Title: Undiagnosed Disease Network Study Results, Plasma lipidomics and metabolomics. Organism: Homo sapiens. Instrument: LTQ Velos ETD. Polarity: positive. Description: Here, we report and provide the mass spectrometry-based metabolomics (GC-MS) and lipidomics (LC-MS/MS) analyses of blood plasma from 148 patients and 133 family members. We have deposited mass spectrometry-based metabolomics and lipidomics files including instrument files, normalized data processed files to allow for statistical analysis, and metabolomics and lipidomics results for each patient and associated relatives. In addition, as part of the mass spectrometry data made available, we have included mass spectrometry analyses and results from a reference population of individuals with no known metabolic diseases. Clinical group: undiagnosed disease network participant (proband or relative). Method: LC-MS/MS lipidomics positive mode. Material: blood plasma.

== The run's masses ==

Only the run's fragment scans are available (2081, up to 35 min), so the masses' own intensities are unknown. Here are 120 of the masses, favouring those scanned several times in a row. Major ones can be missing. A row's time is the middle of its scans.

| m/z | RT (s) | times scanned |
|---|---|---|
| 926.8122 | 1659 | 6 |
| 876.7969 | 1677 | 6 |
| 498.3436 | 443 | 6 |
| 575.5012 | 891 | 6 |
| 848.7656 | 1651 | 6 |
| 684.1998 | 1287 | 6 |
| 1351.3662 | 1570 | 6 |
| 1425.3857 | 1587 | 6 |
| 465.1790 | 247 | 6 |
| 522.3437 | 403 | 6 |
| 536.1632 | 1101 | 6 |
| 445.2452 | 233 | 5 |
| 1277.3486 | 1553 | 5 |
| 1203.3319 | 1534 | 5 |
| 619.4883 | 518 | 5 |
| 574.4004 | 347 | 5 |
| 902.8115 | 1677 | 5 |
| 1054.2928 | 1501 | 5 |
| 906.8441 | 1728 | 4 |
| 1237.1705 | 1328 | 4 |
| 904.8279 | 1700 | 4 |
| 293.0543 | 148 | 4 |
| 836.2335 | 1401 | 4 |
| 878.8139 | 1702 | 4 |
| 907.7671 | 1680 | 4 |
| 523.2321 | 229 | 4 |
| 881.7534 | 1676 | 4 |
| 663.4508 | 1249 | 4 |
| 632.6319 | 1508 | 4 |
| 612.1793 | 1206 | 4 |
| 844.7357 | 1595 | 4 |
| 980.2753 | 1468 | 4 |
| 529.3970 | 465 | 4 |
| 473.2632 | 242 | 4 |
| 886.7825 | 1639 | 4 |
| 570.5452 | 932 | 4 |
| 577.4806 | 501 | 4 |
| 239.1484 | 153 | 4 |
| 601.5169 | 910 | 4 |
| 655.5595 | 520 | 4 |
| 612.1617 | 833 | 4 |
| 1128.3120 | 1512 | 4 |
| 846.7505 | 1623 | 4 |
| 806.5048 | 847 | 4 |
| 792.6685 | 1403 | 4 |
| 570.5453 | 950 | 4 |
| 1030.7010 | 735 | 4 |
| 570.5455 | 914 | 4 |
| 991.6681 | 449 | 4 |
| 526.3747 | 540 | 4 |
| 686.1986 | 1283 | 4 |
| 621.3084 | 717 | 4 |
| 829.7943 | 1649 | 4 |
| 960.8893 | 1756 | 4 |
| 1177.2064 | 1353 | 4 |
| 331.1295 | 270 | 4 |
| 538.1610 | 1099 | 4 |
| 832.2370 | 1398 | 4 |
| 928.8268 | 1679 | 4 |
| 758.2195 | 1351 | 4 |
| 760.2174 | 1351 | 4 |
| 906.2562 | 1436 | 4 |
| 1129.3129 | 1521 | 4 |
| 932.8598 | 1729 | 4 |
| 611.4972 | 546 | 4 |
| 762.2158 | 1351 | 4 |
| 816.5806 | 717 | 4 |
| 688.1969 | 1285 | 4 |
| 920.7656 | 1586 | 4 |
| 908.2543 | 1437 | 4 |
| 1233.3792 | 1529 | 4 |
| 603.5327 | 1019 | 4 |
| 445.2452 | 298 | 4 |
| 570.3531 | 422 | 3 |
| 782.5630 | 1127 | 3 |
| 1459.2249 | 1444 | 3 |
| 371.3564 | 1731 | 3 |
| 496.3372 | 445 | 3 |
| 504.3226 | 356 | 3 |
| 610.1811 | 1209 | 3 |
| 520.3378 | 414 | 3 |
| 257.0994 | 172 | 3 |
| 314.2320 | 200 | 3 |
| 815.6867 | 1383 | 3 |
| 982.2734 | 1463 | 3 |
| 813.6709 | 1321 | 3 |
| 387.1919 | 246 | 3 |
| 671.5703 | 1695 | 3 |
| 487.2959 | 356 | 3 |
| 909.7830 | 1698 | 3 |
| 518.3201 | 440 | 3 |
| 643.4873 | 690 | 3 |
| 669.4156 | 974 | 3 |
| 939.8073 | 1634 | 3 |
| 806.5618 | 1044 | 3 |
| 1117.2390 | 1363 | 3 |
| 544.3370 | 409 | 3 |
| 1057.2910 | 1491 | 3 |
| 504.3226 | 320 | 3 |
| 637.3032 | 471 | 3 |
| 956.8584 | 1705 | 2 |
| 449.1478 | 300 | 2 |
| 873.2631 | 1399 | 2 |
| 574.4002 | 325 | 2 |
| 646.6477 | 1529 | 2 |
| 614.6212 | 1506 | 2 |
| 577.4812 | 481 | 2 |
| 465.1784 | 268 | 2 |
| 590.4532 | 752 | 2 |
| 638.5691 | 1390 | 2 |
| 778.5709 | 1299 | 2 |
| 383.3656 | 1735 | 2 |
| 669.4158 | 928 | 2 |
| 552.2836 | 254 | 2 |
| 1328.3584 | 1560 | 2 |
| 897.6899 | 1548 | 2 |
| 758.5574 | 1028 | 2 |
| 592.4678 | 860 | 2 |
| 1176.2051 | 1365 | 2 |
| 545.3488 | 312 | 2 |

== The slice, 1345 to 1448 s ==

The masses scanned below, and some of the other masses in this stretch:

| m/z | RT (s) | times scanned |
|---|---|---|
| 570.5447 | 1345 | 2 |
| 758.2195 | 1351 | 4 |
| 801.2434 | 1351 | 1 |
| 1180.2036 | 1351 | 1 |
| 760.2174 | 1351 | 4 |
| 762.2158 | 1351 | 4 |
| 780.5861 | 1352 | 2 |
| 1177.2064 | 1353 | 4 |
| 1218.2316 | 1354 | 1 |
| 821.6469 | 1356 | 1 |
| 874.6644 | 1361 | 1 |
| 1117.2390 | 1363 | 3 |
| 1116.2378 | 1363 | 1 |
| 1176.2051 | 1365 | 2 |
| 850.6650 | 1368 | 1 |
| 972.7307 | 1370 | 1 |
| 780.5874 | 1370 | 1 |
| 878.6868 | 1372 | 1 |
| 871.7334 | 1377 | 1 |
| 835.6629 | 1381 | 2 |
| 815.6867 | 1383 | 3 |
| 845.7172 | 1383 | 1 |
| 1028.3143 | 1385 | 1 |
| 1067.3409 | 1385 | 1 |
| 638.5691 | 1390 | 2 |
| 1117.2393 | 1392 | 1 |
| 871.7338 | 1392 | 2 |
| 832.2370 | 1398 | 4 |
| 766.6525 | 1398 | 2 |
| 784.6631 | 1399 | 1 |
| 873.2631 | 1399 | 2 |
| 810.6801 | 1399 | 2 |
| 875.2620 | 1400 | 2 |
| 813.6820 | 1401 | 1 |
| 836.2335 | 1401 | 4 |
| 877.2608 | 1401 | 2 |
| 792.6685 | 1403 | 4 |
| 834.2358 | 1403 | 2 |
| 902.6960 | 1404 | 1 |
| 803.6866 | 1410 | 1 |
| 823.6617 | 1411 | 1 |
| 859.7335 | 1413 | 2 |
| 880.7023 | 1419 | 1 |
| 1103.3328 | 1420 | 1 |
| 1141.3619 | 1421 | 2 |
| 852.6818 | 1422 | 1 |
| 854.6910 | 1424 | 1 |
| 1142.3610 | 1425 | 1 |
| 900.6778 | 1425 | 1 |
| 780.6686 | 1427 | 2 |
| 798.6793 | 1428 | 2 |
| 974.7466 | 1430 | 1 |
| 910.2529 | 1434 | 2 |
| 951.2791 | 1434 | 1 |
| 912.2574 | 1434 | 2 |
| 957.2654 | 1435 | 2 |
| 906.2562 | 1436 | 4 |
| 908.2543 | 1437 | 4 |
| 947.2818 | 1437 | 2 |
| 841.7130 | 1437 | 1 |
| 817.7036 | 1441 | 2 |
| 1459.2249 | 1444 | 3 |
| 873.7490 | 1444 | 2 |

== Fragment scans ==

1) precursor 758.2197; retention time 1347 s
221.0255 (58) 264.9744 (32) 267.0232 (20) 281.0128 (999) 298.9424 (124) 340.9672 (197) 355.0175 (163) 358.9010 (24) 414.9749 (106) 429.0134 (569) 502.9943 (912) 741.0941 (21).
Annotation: Likely siloxane background ion. This scan alone may not settle the call. (p = 0.93)

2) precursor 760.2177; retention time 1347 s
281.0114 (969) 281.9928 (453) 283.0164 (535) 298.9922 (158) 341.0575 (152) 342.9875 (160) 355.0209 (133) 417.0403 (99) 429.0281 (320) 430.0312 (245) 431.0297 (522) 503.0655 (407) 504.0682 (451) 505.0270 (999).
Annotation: Likely siloxane background ion. This scan alone may not settle the call. (p = 0.93)

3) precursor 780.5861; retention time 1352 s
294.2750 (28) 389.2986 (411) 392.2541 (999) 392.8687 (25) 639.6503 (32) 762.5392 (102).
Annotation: Ion formula probably C45H83NO7P+. (p = 0.81).
Peak assignments:
- 392.2541 C19H39NO5P+

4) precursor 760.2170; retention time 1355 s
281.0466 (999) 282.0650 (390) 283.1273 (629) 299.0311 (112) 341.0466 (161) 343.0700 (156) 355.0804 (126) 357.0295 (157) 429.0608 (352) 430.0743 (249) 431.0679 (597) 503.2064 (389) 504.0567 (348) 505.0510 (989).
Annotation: Likely siloxane background ion. This scan alone may not settle the call. (p = 0.93)

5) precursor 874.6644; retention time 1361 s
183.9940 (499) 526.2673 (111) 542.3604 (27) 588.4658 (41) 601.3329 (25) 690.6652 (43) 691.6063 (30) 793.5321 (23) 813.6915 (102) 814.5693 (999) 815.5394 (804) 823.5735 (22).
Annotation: Ion formula probably C52H93NO7P+. This scan alone may not settle the call. Some main peaks are unassigned, so the spectrum may be mixed.

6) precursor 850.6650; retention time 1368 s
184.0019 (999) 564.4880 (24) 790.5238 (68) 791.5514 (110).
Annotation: C50H93NO7P+; most likely C50H92NO7P as [M+H]+. No structure assigned. This scan alone may not settle the call. (p = 0.74)

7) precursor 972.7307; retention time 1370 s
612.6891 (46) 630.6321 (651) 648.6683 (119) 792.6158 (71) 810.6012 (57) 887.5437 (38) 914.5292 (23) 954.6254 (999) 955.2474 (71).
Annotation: Composition C54H102NO13+; not identified further. This scan alone may not settle the call.

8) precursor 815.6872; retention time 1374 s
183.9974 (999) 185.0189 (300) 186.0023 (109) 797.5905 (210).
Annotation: Ion formula probably C47H94N2O6P+. What was isolated is the M+2 isotope of that ion.

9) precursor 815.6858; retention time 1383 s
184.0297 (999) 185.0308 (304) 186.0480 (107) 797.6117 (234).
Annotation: Tentatively the lipid SM 42:2;O2 (C47H93N2O6P, [M+H]+). What was isolated is the M+2 isotope of that ion. (p = 0.51)

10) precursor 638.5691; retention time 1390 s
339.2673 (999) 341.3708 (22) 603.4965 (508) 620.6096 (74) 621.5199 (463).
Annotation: C39H76NO5+; most likely C39H72O5 as [M+NH4]+. No structure assigned. (p = 0.81). Likely class: Glycerolipids. This scan alone may not settle the call.
Peak assignments:
- 339.2673 C24H35O+

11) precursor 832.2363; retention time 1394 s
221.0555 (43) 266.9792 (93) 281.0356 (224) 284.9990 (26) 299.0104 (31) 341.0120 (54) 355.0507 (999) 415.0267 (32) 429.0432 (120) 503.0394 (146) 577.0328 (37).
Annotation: Likely siloxane background ion. This scan alone may not settle the call. (p = 0.93)

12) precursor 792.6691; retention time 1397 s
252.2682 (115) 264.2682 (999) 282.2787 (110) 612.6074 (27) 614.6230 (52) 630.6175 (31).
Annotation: Likely the lipid HexCer 42:2;O2 (C48H91NO8, [M+H-H2O]+). (p = 0.82).
Peak assignments:
- 614.6230 C42H80NO+
- 282.2787 C18H36NO+
- 264.2682 C18H34N+
- 252.2682 C17H34N+

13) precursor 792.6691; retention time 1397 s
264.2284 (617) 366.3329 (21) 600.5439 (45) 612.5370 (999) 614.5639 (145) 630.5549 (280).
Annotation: Composition C48H90NO7+; not identified further. This scan alone may not settle the call.

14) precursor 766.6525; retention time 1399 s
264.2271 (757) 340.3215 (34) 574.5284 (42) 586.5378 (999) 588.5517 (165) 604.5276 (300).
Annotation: C46H88NO7+; most likely C46H89NO8 as [M+H-H2O]+. No structure assigned. This scan alone may not settle the call. (p = 0.92).
Peak assignments:
- 604.5276 C38H70NO4+
- 586.5378 C35H72NO5+

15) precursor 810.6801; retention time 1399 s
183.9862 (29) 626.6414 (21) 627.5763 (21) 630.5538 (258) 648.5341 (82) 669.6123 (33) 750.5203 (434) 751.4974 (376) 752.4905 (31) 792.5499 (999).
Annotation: Ion formula probably C48H92NO8+. This scan alone may not settle the call. Some main peaks are unassigned, so the spectrum may be mixed.

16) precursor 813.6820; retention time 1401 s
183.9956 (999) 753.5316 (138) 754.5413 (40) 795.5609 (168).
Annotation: Ion formula probably C47H94N2O6P+. This scan alone may not settle the call.

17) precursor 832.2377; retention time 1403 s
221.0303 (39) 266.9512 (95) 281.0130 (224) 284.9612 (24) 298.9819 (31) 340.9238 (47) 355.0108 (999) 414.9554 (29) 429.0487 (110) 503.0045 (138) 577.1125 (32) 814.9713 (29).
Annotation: Likely siloxane background ion. This scan alone may not settle the call. (p = 0.93)

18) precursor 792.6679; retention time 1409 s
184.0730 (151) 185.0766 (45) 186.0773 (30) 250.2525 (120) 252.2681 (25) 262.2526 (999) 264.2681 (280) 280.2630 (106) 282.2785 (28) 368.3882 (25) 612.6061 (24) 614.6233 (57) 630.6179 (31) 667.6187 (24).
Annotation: Tentatively the lipid HexCer 42:2;O2 (C48H91NO8, [M+H-H2O]+). (p = 0.61).
Peak assignments:
- 614.6233 C42H80NO+
- 280.2630 C18H34NO+
- 264.2681 C18H34N+
- 262.2526 C18H32N+
- 250.2525 C17H32N+

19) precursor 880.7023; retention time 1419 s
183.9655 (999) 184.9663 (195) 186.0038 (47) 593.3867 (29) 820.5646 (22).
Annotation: Ion formula probably C52H97NO7P+. What was isolated is the M+2 isotope of that ion.

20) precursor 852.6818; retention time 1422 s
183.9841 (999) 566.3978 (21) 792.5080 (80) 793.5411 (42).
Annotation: Ion formula probably C50H95NO7P+. This scan alone may not settle the call. Some main peaks are unassigned, so the spectrum may be mixed.

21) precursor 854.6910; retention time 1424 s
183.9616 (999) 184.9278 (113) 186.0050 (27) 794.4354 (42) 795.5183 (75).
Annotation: Ion formula probably C50H97NO7P+. This scan alone may not settle the call.

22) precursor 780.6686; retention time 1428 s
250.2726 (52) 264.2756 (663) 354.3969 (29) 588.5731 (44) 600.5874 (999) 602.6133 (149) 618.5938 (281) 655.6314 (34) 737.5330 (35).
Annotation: Composition C47H90NO7+; not identified further. This scan alone may not settle the call.

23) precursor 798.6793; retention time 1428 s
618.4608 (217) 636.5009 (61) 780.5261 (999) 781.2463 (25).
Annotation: Composition C47H92NO8+; not identified further. This scan alone may not settle the call. Some main peaks are unassigned, so the spectrum may be mixed.

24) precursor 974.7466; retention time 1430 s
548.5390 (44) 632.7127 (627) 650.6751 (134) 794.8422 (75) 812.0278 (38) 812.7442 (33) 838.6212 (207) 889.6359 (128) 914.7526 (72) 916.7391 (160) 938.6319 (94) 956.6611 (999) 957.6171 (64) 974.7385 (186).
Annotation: Composition C54H104NO13+; not identified further. This scan alone may not settle the call.

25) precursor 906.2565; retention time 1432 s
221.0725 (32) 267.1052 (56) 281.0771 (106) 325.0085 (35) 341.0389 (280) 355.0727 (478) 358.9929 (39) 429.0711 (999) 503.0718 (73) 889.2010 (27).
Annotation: Likely siloxane background ion. This scan alone may not settle the call. (p = 0.93)

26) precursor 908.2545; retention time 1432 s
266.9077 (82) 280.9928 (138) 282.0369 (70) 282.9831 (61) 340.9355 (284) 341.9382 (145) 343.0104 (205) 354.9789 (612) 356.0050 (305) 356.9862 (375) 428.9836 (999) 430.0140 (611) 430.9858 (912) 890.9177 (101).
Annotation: Likely siloxane background ion. This scan alone may not settle the call. (p = 0.93)

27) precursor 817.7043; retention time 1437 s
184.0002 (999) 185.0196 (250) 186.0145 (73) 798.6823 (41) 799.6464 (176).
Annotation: Tentatively the lipid SM 42:1;O2 (C47H95N2O6P, [M+H]+). What was isolated is the M+2 isotope of that ion. (p = 0.51)

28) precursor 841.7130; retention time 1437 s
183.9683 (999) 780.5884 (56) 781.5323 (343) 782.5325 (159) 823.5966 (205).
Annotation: Ion formula probably C49H98N2O6P+. This scan alone may not settle the call.

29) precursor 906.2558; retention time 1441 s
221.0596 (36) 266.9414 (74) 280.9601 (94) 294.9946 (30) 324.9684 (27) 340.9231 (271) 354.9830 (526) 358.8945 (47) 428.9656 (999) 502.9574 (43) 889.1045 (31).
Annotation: Likely siloxane background ion. This scan alone may not settle the call. (p = 0.93)

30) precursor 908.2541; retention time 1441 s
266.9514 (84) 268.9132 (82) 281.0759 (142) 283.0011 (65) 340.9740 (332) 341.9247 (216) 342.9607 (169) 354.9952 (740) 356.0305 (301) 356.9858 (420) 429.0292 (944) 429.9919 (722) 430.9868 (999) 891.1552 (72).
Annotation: Likely siloxane background ion. This scan alone may not settle the call. (p = 0.93)

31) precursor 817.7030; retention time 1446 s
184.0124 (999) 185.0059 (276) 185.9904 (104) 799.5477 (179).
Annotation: Tentatively the lipid SM 42:1;O2 (C47H95N2O6P, [M+H]+). What was isolated is the M+2 isotope of that ion. (p = 0.62)

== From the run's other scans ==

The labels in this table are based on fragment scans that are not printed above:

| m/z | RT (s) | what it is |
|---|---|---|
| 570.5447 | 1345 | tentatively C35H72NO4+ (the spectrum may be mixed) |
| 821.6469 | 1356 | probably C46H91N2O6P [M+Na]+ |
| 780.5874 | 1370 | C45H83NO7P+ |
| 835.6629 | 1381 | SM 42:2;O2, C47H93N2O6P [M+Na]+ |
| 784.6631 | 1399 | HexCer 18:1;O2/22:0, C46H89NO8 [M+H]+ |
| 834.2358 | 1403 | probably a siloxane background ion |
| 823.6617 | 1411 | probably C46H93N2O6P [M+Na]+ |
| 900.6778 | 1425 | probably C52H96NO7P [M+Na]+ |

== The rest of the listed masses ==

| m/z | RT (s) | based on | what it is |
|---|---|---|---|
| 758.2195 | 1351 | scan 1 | probably a siloxane background ion |
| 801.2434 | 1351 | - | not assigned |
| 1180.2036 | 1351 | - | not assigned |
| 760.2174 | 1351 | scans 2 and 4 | probably a siloxane background ion |
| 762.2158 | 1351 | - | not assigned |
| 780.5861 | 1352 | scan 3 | tentatively C45H83NO7P+ |
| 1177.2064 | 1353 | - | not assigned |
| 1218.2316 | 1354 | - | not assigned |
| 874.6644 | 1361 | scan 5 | tentatively C52H93NO7P+ (the spectrum may be mixed) |
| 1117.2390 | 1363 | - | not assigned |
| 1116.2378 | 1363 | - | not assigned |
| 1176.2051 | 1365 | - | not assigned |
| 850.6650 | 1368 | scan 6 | probably C50H92NO7P [M+H]+ |
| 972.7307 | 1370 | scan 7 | probably C54H102NO13+ |
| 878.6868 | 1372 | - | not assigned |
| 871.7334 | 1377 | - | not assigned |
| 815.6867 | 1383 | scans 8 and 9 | perhaps an isotope peak of C47H94N2O6P+ |
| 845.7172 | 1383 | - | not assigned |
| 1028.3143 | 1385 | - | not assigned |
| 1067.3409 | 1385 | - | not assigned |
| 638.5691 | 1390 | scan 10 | probably C39H72O5 [M+NH4]+ |
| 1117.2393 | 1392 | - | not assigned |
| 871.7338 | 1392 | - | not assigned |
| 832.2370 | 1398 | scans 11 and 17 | probably a siloxane background ion |
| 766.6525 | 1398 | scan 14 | probably C46H89NO8 [M+H-H2O]+ |
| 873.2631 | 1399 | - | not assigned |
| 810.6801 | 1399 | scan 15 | tentatively C48H92NO8+ (the spectrum may be mixed) |
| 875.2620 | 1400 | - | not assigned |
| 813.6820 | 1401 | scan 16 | tentatively C47H94N2O6P+ |
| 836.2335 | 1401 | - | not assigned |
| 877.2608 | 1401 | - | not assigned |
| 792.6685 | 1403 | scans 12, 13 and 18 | likely HexCer 42:2;O2, C48H91NO8 [M+H-H2O]+ |
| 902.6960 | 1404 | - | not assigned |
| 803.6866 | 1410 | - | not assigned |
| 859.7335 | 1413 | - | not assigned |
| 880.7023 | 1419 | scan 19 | perhaps an isotope peak of C52H97NO7P+ |
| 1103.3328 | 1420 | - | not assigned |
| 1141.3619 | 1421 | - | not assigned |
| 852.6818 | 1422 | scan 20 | tentatively C50H95NO7P+ (the spectrum may be mixed) |
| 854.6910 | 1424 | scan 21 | tentatively C50H97NO7P+ |
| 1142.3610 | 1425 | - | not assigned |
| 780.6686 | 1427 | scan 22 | probably C47H90NO7+ |
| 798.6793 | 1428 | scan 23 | probably C47H92NO8+ (the spectrum may be mixed) |
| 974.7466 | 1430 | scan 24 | probably C54H104NO13+ |
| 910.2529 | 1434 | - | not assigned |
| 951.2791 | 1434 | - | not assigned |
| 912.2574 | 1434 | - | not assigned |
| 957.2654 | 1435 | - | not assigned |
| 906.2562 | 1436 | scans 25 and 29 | probably a siloxane background ion |
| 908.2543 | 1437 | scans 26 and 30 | probably a siloxane background ion |
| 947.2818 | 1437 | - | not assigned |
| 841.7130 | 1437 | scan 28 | tentatively C49H98N2O6P+ |
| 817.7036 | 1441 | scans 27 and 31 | perhaps an isotope peak of C47H96N2O6P+ |
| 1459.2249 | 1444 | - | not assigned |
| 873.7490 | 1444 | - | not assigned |